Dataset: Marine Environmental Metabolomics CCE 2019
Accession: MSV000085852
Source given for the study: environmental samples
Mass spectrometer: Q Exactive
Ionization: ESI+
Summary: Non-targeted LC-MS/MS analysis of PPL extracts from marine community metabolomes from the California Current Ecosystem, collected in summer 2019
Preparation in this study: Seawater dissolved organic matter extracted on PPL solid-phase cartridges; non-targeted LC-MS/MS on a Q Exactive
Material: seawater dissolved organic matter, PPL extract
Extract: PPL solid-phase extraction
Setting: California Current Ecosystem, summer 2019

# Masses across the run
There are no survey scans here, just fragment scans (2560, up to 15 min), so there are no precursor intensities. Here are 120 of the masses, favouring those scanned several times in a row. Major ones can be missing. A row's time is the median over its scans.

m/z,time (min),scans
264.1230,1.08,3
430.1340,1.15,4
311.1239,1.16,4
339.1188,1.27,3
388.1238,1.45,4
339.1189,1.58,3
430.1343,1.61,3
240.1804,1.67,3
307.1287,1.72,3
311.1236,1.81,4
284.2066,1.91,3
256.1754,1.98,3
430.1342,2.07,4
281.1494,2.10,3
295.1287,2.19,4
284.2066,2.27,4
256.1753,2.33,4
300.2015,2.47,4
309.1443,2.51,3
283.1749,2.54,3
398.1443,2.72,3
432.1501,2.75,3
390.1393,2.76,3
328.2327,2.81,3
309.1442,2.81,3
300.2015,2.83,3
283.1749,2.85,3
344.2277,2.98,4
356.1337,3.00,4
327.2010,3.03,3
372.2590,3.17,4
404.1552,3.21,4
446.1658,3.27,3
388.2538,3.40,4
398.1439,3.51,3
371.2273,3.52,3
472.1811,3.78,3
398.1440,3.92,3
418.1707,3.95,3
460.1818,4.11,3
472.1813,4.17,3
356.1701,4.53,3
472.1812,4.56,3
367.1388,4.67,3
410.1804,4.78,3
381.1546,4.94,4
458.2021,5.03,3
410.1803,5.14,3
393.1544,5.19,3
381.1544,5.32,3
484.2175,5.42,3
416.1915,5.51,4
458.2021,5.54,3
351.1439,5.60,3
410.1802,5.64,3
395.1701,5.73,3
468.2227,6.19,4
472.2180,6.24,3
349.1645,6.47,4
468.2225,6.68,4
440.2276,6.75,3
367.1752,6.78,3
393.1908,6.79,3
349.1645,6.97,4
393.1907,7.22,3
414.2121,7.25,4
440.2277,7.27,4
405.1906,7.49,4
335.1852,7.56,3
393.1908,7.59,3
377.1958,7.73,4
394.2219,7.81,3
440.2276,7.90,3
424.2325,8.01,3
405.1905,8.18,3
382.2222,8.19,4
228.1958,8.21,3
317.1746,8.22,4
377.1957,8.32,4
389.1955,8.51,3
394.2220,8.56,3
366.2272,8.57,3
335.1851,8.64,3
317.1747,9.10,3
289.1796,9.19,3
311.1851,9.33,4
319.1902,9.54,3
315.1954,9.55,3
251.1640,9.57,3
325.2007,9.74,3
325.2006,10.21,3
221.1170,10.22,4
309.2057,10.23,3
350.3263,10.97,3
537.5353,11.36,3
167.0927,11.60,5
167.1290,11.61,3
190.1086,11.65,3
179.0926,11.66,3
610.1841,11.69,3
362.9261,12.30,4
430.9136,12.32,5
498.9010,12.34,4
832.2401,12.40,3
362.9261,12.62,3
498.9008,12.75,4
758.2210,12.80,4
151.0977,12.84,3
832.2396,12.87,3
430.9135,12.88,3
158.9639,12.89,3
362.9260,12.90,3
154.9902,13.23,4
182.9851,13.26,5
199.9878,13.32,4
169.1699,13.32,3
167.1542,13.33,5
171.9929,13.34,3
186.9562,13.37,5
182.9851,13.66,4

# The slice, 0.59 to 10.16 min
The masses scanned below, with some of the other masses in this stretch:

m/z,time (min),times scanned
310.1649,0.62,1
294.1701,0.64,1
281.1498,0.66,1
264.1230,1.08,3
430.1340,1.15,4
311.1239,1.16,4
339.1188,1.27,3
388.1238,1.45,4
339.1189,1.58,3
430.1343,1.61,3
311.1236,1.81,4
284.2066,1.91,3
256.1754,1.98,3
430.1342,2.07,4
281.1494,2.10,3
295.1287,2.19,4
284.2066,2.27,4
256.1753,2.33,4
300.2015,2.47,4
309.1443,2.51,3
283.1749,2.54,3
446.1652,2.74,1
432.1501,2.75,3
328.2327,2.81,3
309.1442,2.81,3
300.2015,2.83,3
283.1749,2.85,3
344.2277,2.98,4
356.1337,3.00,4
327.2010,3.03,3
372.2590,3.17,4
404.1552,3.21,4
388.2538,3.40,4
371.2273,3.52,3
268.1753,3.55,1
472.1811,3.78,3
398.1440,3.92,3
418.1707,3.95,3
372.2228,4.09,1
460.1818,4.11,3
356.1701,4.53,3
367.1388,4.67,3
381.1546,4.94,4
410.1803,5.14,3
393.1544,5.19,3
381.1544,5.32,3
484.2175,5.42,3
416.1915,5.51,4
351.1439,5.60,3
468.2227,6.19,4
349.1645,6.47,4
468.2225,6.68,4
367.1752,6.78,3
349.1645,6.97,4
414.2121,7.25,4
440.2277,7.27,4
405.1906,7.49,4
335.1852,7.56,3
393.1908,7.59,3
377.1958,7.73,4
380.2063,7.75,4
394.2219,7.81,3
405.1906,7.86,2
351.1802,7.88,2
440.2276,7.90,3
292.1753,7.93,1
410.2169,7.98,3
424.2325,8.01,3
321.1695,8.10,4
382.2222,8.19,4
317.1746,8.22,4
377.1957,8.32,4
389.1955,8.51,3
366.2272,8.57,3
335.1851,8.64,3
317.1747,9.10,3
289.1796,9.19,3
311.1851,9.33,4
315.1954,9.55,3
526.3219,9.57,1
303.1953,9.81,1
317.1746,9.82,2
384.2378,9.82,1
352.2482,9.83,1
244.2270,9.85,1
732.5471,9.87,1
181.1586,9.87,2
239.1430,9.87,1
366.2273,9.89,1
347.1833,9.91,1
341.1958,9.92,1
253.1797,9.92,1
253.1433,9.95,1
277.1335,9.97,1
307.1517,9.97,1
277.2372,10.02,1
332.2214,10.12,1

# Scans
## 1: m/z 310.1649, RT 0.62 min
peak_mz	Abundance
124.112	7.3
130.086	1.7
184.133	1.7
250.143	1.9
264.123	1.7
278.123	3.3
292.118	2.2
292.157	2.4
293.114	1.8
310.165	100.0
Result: Ion formula C16H24NO5+; adduct and structure open. Another ion of the same compound would help confirm this.
Peak formulas, by exact mass: 310.165 C16H24NO5+ precursor; 184.133 C10H18NO2+; 130.086 C6H12NO2+; 124.112 C8H14N+

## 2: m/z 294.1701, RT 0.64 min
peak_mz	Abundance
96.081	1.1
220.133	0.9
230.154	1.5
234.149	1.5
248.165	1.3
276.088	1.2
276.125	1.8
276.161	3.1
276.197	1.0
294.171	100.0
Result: Ion formula C16H24NO4+; adduct and structure open.
Peak formulas, by exact mass: 294.171 C16H24NO4+ precursor; 276.161 C16H22NO3+; 248.165 C15H22NO2+; 234.149 C14H20NO2+; 230.154 C15H20NO+; 96.081 C6H10N+

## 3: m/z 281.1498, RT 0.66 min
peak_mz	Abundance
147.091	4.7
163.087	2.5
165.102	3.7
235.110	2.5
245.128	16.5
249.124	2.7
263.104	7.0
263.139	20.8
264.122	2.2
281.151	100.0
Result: Ion formula C14H21N2O4+; adduct and structure open.
Peak formulas, by exact mass: 281.151 C14H21N2O4+ precursor; 263.139 C14H19N2O3+; 249.124 C13H17N2O3+; 245.128 C14H17N2O2+; 165.102 C9H13N2O+; 163.087 C9H11N2O+; 147.091 C9H11N2+

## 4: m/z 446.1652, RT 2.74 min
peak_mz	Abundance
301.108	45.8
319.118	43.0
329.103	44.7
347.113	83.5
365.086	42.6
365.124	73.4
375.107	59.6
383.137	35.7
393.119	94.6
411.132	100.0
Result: C19H28NO11+; most likely C19H24O11 as [M+NH4]+. No structure assigned.
Peak formulas, by exact mass: 393.119 C19H21O9+; 365.124 C18H21O8+; 347.113 C18H19O7+; 329.103 C18H17O6+; 319.118 C17H19O6+; 301.108 C17H17O5+

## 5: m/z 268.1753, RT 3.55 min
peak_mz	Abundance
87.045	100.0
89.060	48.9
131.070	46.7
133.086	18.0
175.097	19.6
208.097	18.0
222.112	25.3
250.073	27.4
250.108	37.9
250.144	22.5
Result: C11H26NO6+; most likely C11H22O6 as [M+NH4]+. No structure assigned.
Peak formulas, by exact mass: 175.097 C8H15O4+; 133.086 C6H13O3+; 131.070 C6H11O3+; 89.060 C4H9O2+; 87.045 C4H7O2+

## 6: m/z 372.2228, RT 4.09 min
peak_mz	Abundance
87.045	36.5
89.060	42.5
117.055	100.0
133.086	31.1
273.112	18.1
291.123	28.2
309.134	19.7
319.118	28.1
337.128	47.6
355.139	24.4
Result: C15H34NO9+; most likely C15H30O9 as [M+NH4]+. No structure assigned.
Candidates for C15H30O9 [M+NH4]+, with the chance of each: 10% COC(=O)COCCOCCOCCOCCOCCOCCO; 9% O=C(O)CCOCCOCCOCCOCCOCCOCCO; 81% not listed
Peak formulas, by exact mass: 133.086 C6H13O3+; 117.055 C5H9O3+; 89.060 C4H9O2+; 87.045 C4H7O2+

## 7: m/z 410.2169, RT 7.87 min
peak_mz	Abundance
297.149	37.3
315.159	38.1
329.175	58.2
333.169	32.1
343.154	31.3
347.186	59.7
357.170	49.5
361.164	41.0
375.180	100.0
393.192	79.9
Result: C21H32NO7+; most likely C21H28O7 as [M+NH4]+. No structure assigned.
Peak formulas, by exact mass: 393.192 C21H29O7+; 357.170 C21H25O5+; 347.186 C20H27O5+; 343.154 C20H23O5+; 329.175 C20H25O4+; 315.159 C19H23O4+; 297.149 C19H21O3+

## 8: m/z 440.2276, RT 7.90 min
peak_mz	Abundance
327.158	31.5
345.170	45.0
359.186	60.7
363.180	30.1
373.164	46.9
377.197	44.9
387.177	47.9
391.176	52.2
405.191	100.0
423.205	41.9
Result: C22H34NO8+; most likely C22H30O8 as [M+NH4]+. No structure assigned.
Peak formulas, by exact mass: 391.176 C21H27O7+; 377.197 C21H29O6+; 363.180 C20H27O6+; 359.186 C21H27O5+; 345.170 C20H25O5+

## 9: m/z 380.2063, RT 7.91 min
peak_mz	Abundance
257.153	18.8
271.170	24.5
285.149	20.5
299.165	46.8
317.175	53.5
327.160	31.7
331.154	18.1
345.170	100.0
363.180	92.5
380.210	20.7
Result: C20H30NO6+; most likely C20H26O6 as [M+NH4]+. No structure assigned.
Peak formulas, by exact mass: 380.210 C20H30NO6+ precursor; 363.180 C20H27O6+; 331.154 C19H23O5+; 327.160 C20H23O4+; 317.175 C19H25O4+; 299.165 C19H23O3+; 285.149 C18H21O3+; 271.170 C18H23O2+

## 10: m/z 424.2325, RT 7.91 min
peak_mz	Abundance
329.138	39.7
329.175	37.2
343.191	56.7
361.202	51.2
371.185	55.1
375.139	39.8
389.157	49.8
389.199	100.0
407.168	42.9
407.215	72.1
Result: C22H34NO7+; most likely C22H30O7 as [M+NH4]+. No structure assigned.

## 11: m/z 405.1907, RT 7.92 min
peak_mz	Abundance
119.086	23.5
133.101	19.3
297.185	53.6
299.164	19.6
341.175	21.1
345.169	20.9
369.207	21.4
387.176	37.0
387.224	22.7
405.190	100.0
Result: Appears at about the same time as scan 8, and the two masses fit one molecule, C22H30O8, as [M+NH4]+ there and [M+H-H2O]+ here. So this ion is probably C22H29O7+.
Peak formulas, by exact mass: 405.190 C22H29O7+ precursor; 341.175 C21H25O4+; 299.164 C19H23O3+; 297.185 C20H25O2+; 133.101 C10H13+; 119.086 C9H11+

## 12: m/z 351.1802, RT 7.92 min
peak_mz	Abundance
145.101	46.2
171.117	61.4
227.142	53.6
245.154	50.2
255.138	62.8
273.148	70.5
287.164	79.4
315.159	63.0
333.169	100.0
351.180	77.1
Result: C19H27O6+; most likely C19H26O6 as [M+H]+. No structure assigned.
Peak formulas, by exact mass: 351.180 C19H27O6+ precursor; 287.164 C18H23O3+; 255.138 C17H19O2+; 245.154 C16H21O2+; 171.117 C13H15+; 145.101 C11H13+

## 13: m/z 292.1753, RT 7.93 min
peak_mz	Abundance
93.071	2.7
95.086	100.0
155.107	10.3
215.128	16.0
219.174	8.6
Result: C13H26NO6+; most likely C13H22O6 as [M+NH4]+. No structure assigned. Class: Carboxylic acids and derivatives.
Peak formulas, by exact mass: 215.128 C11H19O4+; 155.107 C9H15O2+; 95.086 C7H11+

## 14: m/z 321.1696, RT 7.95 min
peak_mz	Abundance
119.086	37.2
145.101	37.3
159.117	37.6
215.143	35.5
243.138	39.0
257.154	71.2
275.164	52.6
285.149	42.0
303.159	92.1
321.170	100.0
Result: C18H25O5+; most likely C18H24O5 as [M+H]+. No structure assigned.
Peak formulas, by exact mass: 321.170 C18H25O5+ precursor; 285.149 C18H21O3+; 275.164 C17H23O3+; 257.154 C17H21O2+; 243.138 C16H19O2+; 215.143 C15H19O+; 159.117 C12H15+; 145.101 C11H13+; 119.086 C9H11+

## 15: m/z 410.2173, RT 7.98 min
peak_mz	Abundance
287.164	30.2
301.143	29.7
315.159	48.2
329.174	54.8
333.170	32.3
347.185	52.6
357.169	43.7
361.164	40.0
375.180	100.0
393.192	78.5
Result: C21H32NO7+; most likely C21H28O7 as [M+NH4]+. No structure assigned.
Peak formulas, by exact mass: 393.192 C21H29O7+; 347.185 C20H27O5+; 333.170 C19H25O5+; 287.164 C18H23O3+

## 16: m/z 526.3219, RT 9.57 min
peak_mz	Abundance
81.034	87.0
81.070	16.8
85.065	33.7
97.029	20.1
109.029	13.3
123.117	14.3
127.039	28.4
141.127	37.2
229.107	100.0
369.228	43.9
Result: Ion formula probably C24H48NO11+.
Candidates for C24H44O11 [M+NH4]+, with the chance of each: 7% OCC1OC(OC2C(CO)OC(OCCCCCCC3CCCCC3)C(O)C2O)C(O)C(O)C1O; 6% Ustilagic acid C, CC(=O)OCC1OC(OCC(O)CCCCCCCCCCCCC(O)C(=O)O)C(O)C(O)C1O; 87% not listed
Peak formulas, by exact mass: 229.107 C11H17O5+; 141.127 C9H17O+; 127.039 C6H7O3+; 123.117 C9H15+; 109.029 C6H5O2+; 97.029 C5H5O2+; 85.065 C5H9O+; 81.070 C6H9+; 81.034 C5H5O+

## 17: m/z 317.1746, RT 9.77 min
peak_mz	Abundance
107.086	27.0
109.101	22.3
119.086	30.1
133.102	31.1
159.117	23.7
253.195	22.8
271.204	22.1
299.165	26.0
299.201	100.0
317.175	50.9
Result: Ion formula C19H25O4+; adduct and structure open.
Peak formulas, by exact mass: 317.175 C19H25O4+ precursor; 299.165 C19H23O3+; 159.117 C12H15+; 133.102 C10H13+; 119.086 C9H11+; 109.101 C8H13+; 107.086 C8H11+

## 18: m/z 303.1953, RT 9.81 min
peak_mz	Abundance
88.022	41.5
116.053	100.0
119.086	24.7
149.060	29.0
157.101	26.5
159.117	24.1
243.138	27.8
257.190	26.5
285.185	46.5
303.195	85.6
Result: Ion formula C19H27O3+; adduct and structure open.
Peak formulas, by exact mass: 303.195 C19H27O3+ precursor; 285.185 C19H25O2+; 257.190 C18H25O+; 243.138 C16H19O2+; 159.117 C12H15+; 157.101 C12H13+; 149.060 C9H9O2+; 119.086 C9H11+

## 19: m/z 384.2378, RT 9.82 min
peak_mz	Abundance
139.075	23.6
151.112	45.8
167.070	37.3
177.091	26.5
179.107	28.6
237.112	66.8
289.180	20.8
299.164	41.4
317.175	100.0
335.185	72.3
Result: C20H34NO6+; most likely C20H30O6 as [M+NH4]+. No structure assigned.
Peak formulas, by exact mass: 335.185 C19H27O5+; 289.180 C18H25O3+; 237.112 C13H17O4+; 179.107 C11H15O2+; 177.091 C11H13O2+; 167.070 C9H11O3+; 151.112 C10H15O+; 139.075 C8H11O2+

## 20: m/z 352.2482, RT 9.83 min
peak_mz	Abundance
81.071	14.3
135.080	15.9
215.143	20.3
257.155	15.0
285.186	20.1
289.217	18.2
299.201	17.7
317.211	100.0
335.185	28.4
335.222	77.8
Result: C20H34NO4+; most likely C20H30O4 as [M+NH4]+. No structure assigned.
Peak formulas, by exact mass: 335.222 C20H31O4+; 299.201 C20H27O2+; 289.217 C19H29O2+; 285.186 C19H25O2+; 257.155 C17H21O2+; 135.080 C9H11O+; 81.071 C6H9+

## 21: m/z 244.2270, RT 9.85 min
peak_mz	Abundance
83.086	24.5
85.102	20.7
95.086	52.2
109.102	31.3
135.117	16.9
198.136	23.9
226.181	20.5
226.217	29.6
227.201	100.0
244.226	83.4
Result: C14H30NO2+; most likely C14H29NO2 as [M+H]+. No structure assigned. Class: Organonitrogen compounds.
Candidates for C14H29NO2 [M+H]+, with the chance of each: 11% N-lauroylethanolamine, CCCCCCCCCCCC(=O)NCCO; 89% not listed
Peak formulas, by exact mass: 244.226 C14H30NO2+ precursor; 227.201 C14H27O2+; 226.217 C14H28NO+; 109.102 C8H13+; 95.086 C7H11+; 85.102 C6H13+; 83.086 C6H11+

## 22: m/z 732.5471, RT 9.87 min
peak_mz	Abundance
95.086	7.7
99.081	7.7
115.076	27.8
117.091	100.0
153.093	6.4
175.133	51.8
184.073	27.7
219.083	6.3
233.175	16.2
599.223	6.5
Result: Likely PPG (12), CC(O)COC(C)COC(C)COC(C)COC(C)COC(C)COC(C)COC(C)COC(C)COC(C)COC(C)COC(C)CO (C36H74O13, [M+NH4]+). Class: Organooxygen compounds.
Candidates for C36H74O13 [M+NH4]+, with the chance of each: 85% PPG (12), CC(O)COC(C)COC(C)COC(C)COC(C)COC(C)COC(C)COC(C)COC(C)COC(C)COC(C)COC(C)CO; 15% not listed
Peak formulas, by exact mass: 233.175 C12H25O4+; 175.133 C9H19O3+; 117.091 C6H13O2+; 115.076 C6H11O2+; 99.081 C6H11O+; 95.086 C7H11+

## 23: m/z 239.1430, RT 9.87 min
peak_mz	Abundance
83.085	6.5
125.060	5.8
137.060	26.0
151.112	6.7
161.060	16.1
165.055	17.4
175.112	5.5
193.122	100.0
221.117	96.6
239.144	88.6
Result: Ion formula probably C17H19O+. This scan alone may not settle the call. Much of the strong signal is not assigned to this ion.

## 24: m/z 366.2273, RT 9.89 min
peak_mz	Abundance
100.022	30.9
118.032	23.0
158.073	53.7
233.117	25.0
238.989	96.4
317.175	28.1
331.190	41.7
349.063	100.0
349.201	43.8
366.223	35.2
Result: C20H32NO5+; most likely C20H28O5 as [M+NH4]+. No structure assigned.
Peak formulas, by exact mass: 331.190 C20H27O4+; 317.175 C19H25O4+; 233.117 C14H17O3+; 158.073 C11H10O+•

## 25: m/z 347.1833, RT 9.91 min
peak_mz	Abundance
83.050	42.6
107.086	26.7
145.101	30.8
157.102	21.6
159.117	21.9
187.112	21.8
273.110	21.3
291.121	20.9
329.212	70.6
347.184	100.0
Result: Ion formula probably C18H28NaO5+. This scan alone may not settle the call.
Peak formulas, by exact mass: 347.184 C18H28NaO5+ precursor; 291.121 C14H20NaO5+; 273.110 C14H18NaO4+; 187.112 C13H15O+; 159.117 C12H15+; 157.102 C12H13+; 145.101 C11H13+; 107.086 C8H11+; 83.050 C5H7O+

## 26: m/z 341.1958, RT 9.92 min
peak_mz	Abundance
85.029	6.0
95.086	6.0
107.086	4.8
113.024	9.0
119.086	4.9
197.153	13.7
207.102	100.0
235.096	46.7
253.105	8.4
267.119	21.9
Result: C18H29O6+; most likely C18H28O6 as [M+H]+. No structure assigned.
Peak formulas, by exact mass: 207.102 C12H15O3+; 197.153 C12H21O2+; 119.086 C9H11+; 113.024 C5H5O3+; 107.086 C8H11+; 95.086 C7H11+; 85.029 C4H5O2+

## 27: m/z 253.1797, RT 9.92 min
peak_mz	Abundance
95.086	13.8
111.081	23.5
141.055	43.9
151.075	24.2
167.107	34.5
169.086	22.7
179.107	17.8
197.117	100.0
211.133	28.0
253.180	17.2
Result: C15H25O3+; most likely C15H24O3 as [M+H]+. No structure assigned.
Peak formulas, by exact mass: 253.180 C15H25O3+ precursor; 211.133 C12H19O3+; 197.117 C11H17O3+; 179.107 C11H15O2+; 169.086 C9H13O3+; 167.107 C10H15O2+; 151.075 C9H11O2+; 141.055 C7H9O3+; 111.081 C7H11O+; 95.086 C7H11+

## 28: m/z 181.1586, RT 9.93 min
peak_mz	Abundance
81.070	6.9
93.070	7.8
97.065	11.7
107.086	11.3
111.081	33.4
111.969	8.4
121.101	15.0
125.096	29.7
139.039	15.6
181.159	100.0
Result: C12H21O+; most likely C12H20O as [M+H]+. No structure assigned.
Peak formulas, by exact mass: 181.159 C12H21O+ precursor; 125.096 C8H13O+; 121.101 C9H13+; 111.081 C7H11O+; 107.086 C8H11+; 97.065 C6H9O+; 93.070 C7H9+; 81.070 C6H9+

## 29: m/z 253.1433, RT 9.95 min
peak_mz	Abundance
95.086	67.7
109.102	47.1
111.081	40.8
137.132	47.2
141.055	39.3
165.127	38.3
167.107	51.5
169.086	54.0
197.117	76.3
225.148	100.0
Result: Ion formula C14H21O4+; adduct and structure open.
Peak formulas, by exact mass: 197.117 C11H17O3+; 169.086 C9H13O3+; 167.107 C10H15O2+; 165.127 C11H17O+; 141.055 C7H9O3+; 137.132 C10H17+; 111.081 C7H11O+; 109.102 C8H13+; 95.086 C7H11+

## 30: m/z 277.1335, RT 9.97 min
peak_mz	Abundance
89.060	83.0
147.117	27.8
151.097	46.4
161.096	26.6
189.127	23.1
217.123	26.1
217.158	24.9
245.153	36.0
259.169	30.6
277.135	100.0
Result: Fragments with one fitting formula: 147.117 C11H15+, 89.060 C4H9O2+. Often a marker: 89.060 (polyethylene glycol unit); isomers are possible.

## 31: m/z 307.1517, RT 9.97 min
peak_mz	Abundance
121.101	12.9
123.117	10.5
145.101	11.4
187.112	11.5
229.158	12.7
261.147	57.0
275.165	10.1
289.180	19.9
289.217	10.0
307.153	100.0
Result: C15H24NaO5+; most likely C15H24O5 as [M+Na]+. No structure assigned.
Peak formulas, by exact mass: 307.153 C15H24NaO5+ precursor; 261.147 C14H22NaO3+; 187.112 C13H15O+; 145.101 C11H13+; 123.117 C9H15+; 121.101 C9H13+

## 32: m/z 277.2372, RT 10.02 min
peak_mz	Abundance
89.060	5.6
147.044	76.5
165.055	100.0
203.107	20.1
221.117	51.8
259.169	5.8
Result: Ion formula C15H33O4+; adduct and structure open. Much of the strong signal is not assigned to this ion.

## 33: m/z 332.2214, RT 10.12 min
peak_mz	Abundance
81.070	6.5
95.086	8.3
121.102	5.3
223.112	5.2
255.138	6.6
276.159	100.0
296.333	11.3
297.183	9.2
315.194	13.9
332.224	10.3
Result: Ion formula probably C20H30NO3+.
Peak formulas, by exact mass: 332.224 C20H30NO3+ precursor; 276.159 C16H22NO3+; 255.138 C17H19O2+; 121.102 C9H13+; 95.086 C7H11+; 81.070 C6H9+

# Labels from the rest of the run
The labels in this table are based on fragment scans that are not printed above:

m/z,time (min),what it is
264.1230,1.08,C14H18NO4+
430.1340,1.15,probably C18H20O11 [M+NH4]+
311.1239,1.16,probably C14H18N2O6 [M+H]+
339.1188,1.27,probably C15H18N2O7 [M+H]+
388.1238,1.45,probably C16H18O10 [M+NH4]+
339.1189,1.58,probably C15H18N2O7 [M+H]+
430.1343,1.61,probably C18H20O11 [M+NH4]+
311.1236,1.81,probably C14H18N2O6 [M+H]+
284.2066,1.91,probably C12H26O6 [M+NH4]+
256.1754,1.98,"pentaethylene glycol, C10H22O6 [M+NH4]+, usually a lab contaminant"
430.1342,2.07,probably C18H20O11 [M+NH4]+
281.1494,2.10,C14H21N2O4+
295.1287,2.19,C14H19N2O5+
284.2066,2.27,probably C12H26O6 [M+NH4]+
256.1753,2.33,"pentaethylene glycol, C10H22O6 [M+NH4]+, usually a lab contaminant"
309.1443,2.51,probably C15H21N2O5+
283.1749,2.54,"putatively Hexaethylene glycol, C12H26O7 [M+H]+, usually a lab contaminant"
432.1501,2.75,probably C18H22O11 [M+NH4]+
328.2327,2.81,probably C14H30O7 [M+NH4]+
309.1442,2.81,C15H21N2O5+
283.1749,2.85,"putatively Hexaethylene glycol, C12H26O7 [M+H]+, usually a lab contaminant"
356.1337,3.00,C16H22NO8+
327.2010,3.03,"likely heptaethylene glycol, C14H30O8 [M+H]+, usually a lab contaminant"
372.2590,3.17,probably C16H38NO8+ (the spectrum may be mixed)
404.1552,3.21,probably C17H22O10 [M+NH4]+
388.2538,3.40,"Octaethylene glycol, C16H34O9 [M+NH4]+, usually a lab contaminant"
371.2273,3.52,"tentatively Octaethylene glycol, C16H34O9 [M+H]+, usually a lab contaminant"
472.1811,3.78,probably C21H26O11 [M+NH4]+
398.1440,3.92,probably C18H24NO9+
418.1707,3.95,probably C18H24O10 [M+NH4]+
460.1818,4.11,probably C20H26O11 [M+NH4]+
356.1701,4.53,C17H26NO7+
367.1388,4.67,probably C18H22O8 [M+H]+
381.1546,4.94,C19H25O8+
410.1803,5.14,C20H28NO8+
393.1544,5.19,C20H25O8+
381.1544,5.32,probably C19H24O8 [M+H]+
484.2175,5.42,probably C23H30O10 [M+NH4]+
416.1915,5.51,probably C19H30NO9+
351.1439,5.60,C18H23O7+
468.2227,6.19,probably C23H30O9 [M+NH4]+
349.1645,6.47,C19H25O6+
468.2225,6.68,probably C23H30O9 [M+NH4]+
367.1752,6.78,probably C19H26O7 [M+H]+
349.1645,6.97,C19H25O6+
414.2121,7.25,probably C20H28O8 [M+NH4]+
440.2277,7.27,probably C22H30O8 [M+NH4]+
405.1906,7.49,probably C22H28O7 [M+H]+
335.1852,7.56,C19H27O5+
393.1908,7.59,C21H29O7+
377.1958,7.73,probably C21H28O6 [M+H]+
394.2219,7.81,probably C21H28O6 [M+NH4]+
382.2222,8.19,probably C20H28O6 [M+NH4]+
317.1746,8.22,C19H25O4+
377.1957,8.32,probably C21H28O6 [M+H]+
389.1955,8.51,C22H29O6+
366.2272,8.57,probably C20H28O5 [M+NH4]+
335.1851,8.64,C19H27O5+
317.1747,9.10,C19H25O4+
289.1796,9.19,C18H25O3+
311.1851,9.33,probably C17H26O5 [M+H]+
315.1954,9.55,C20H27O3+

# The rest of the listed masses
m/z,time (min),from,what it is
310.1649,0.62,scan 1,probably C16H24NO5+
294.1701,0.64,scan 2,C16H24NO4+
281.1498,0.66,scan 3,C14H21N2O4+
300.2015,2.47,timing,"probably [M+NH4]+ of the molecule that gives 283.1749 (putatively Hexaethylene glycol), usually a lab contaminant"
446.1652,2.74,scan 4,probably C19H24O11 [M+NH4]+
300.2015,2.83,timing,"probably [M+NH4]+ of the molecule that gives 283.1749 (putatively Hexaethylene glycol), usually a lab contaminant"
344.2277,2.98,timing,"probably [M+NH4]+ of the molecule that gives 327.2010 (likely heptaethylene glycol), usually a lab contaminant"
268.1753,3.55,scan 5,probably C11H22O6 [M+NH4]+
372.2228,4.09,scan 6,probably C15H30O9 [M+NH4]+
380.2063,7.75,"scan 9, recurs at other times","probably C20H26O6 [M+NH4]+ (perhaps background, or a peak's tail)"
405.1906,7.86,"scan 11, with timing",probably [M+H-H2O]+ of the molecule that gives 440.2276 (C22H30O8)
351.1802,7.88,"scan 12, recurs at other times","probably C19H26O6 [M+H]+ (perhaps background, or a peak's tail)"
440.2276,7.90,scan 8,probably C22H30O8 [M+NH4]+
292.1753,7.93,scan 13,probably C13H22O6 [M+NH4]+
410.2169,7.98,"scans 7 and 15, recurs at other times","probably C21H28O7 [M+NH4]+ (perhaps background, or a peak's tail)"
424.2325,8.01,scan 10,probably C22H30O7 [M+NH4]+
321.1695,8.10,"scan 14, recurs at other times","probably C18H24O5 [M+H]+ (perhaps background, or a peak's tail)"
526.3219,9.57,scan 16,tentatively C24H48NO11+
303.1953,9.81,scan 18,C19H27O3+
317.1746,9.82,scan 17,C19H25O4+
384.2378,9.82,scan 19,probably C20H30O6 [M+NH4]+
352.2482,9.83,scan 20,probably C20H30O4 [M+NH4]+
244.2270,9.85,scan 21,probably C14H29NO2 [M+H]+
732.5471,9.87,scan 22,"likely PPG (12), C36H74O13 [M+NH4]+, usually a lab contaminant"
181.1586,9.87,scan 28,probably C12H20O [M+H]+
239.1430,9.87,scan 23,tentatively C17H19O+ (the spectrum may be mixed)
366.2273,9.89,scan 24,probably C20H28O5 [M+NH4]+
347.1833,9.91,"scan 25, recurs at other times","tentatively C18H28NaO5+ (perhaps background, or a peak's tail)"
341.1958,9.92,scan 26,probably C18H28O6 [M+H]+
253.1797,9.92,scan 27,probably C15H24O3 [M+H]+
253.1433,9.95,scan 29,C14H21O4+
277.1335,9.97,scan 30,unknown
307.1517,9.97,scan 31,probably C15H24O5 [M+Na]+
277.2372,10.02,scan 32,probably C15H33O4+ (the spectrum may be mixed)
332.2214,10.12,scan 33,tentatively C20H30NO3+

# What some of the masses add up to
- At 2.54 min, 2 masses probably come from one molecule, putatively Hexaethylene glycol (C12H26O7), usually a lab contaminant: 283.1749 [M+H]+ and 300.2015 [M+NH4]+.
- At 2.85 min, 2 masses probably come from one molecule, putatively Hexaethylene glycol (C12H26O7), usually a lab contaminant: 283.1749 [M+H]+ and 300.2015 [M+NH4]+.
- At 3.03 min, 2 masses probably come from one molecule, likely heptaethylene glycol (C14H30O8), usually a lab contaminant: 327.2010 [M+H]+ and 344.2277 [M+NH4]+.
- At 7.90 min, 2 masses probably come from one molecule, C22H30O8: 440.2276 [M+NH4]+ and 405.1906 [M+H-H2O]+.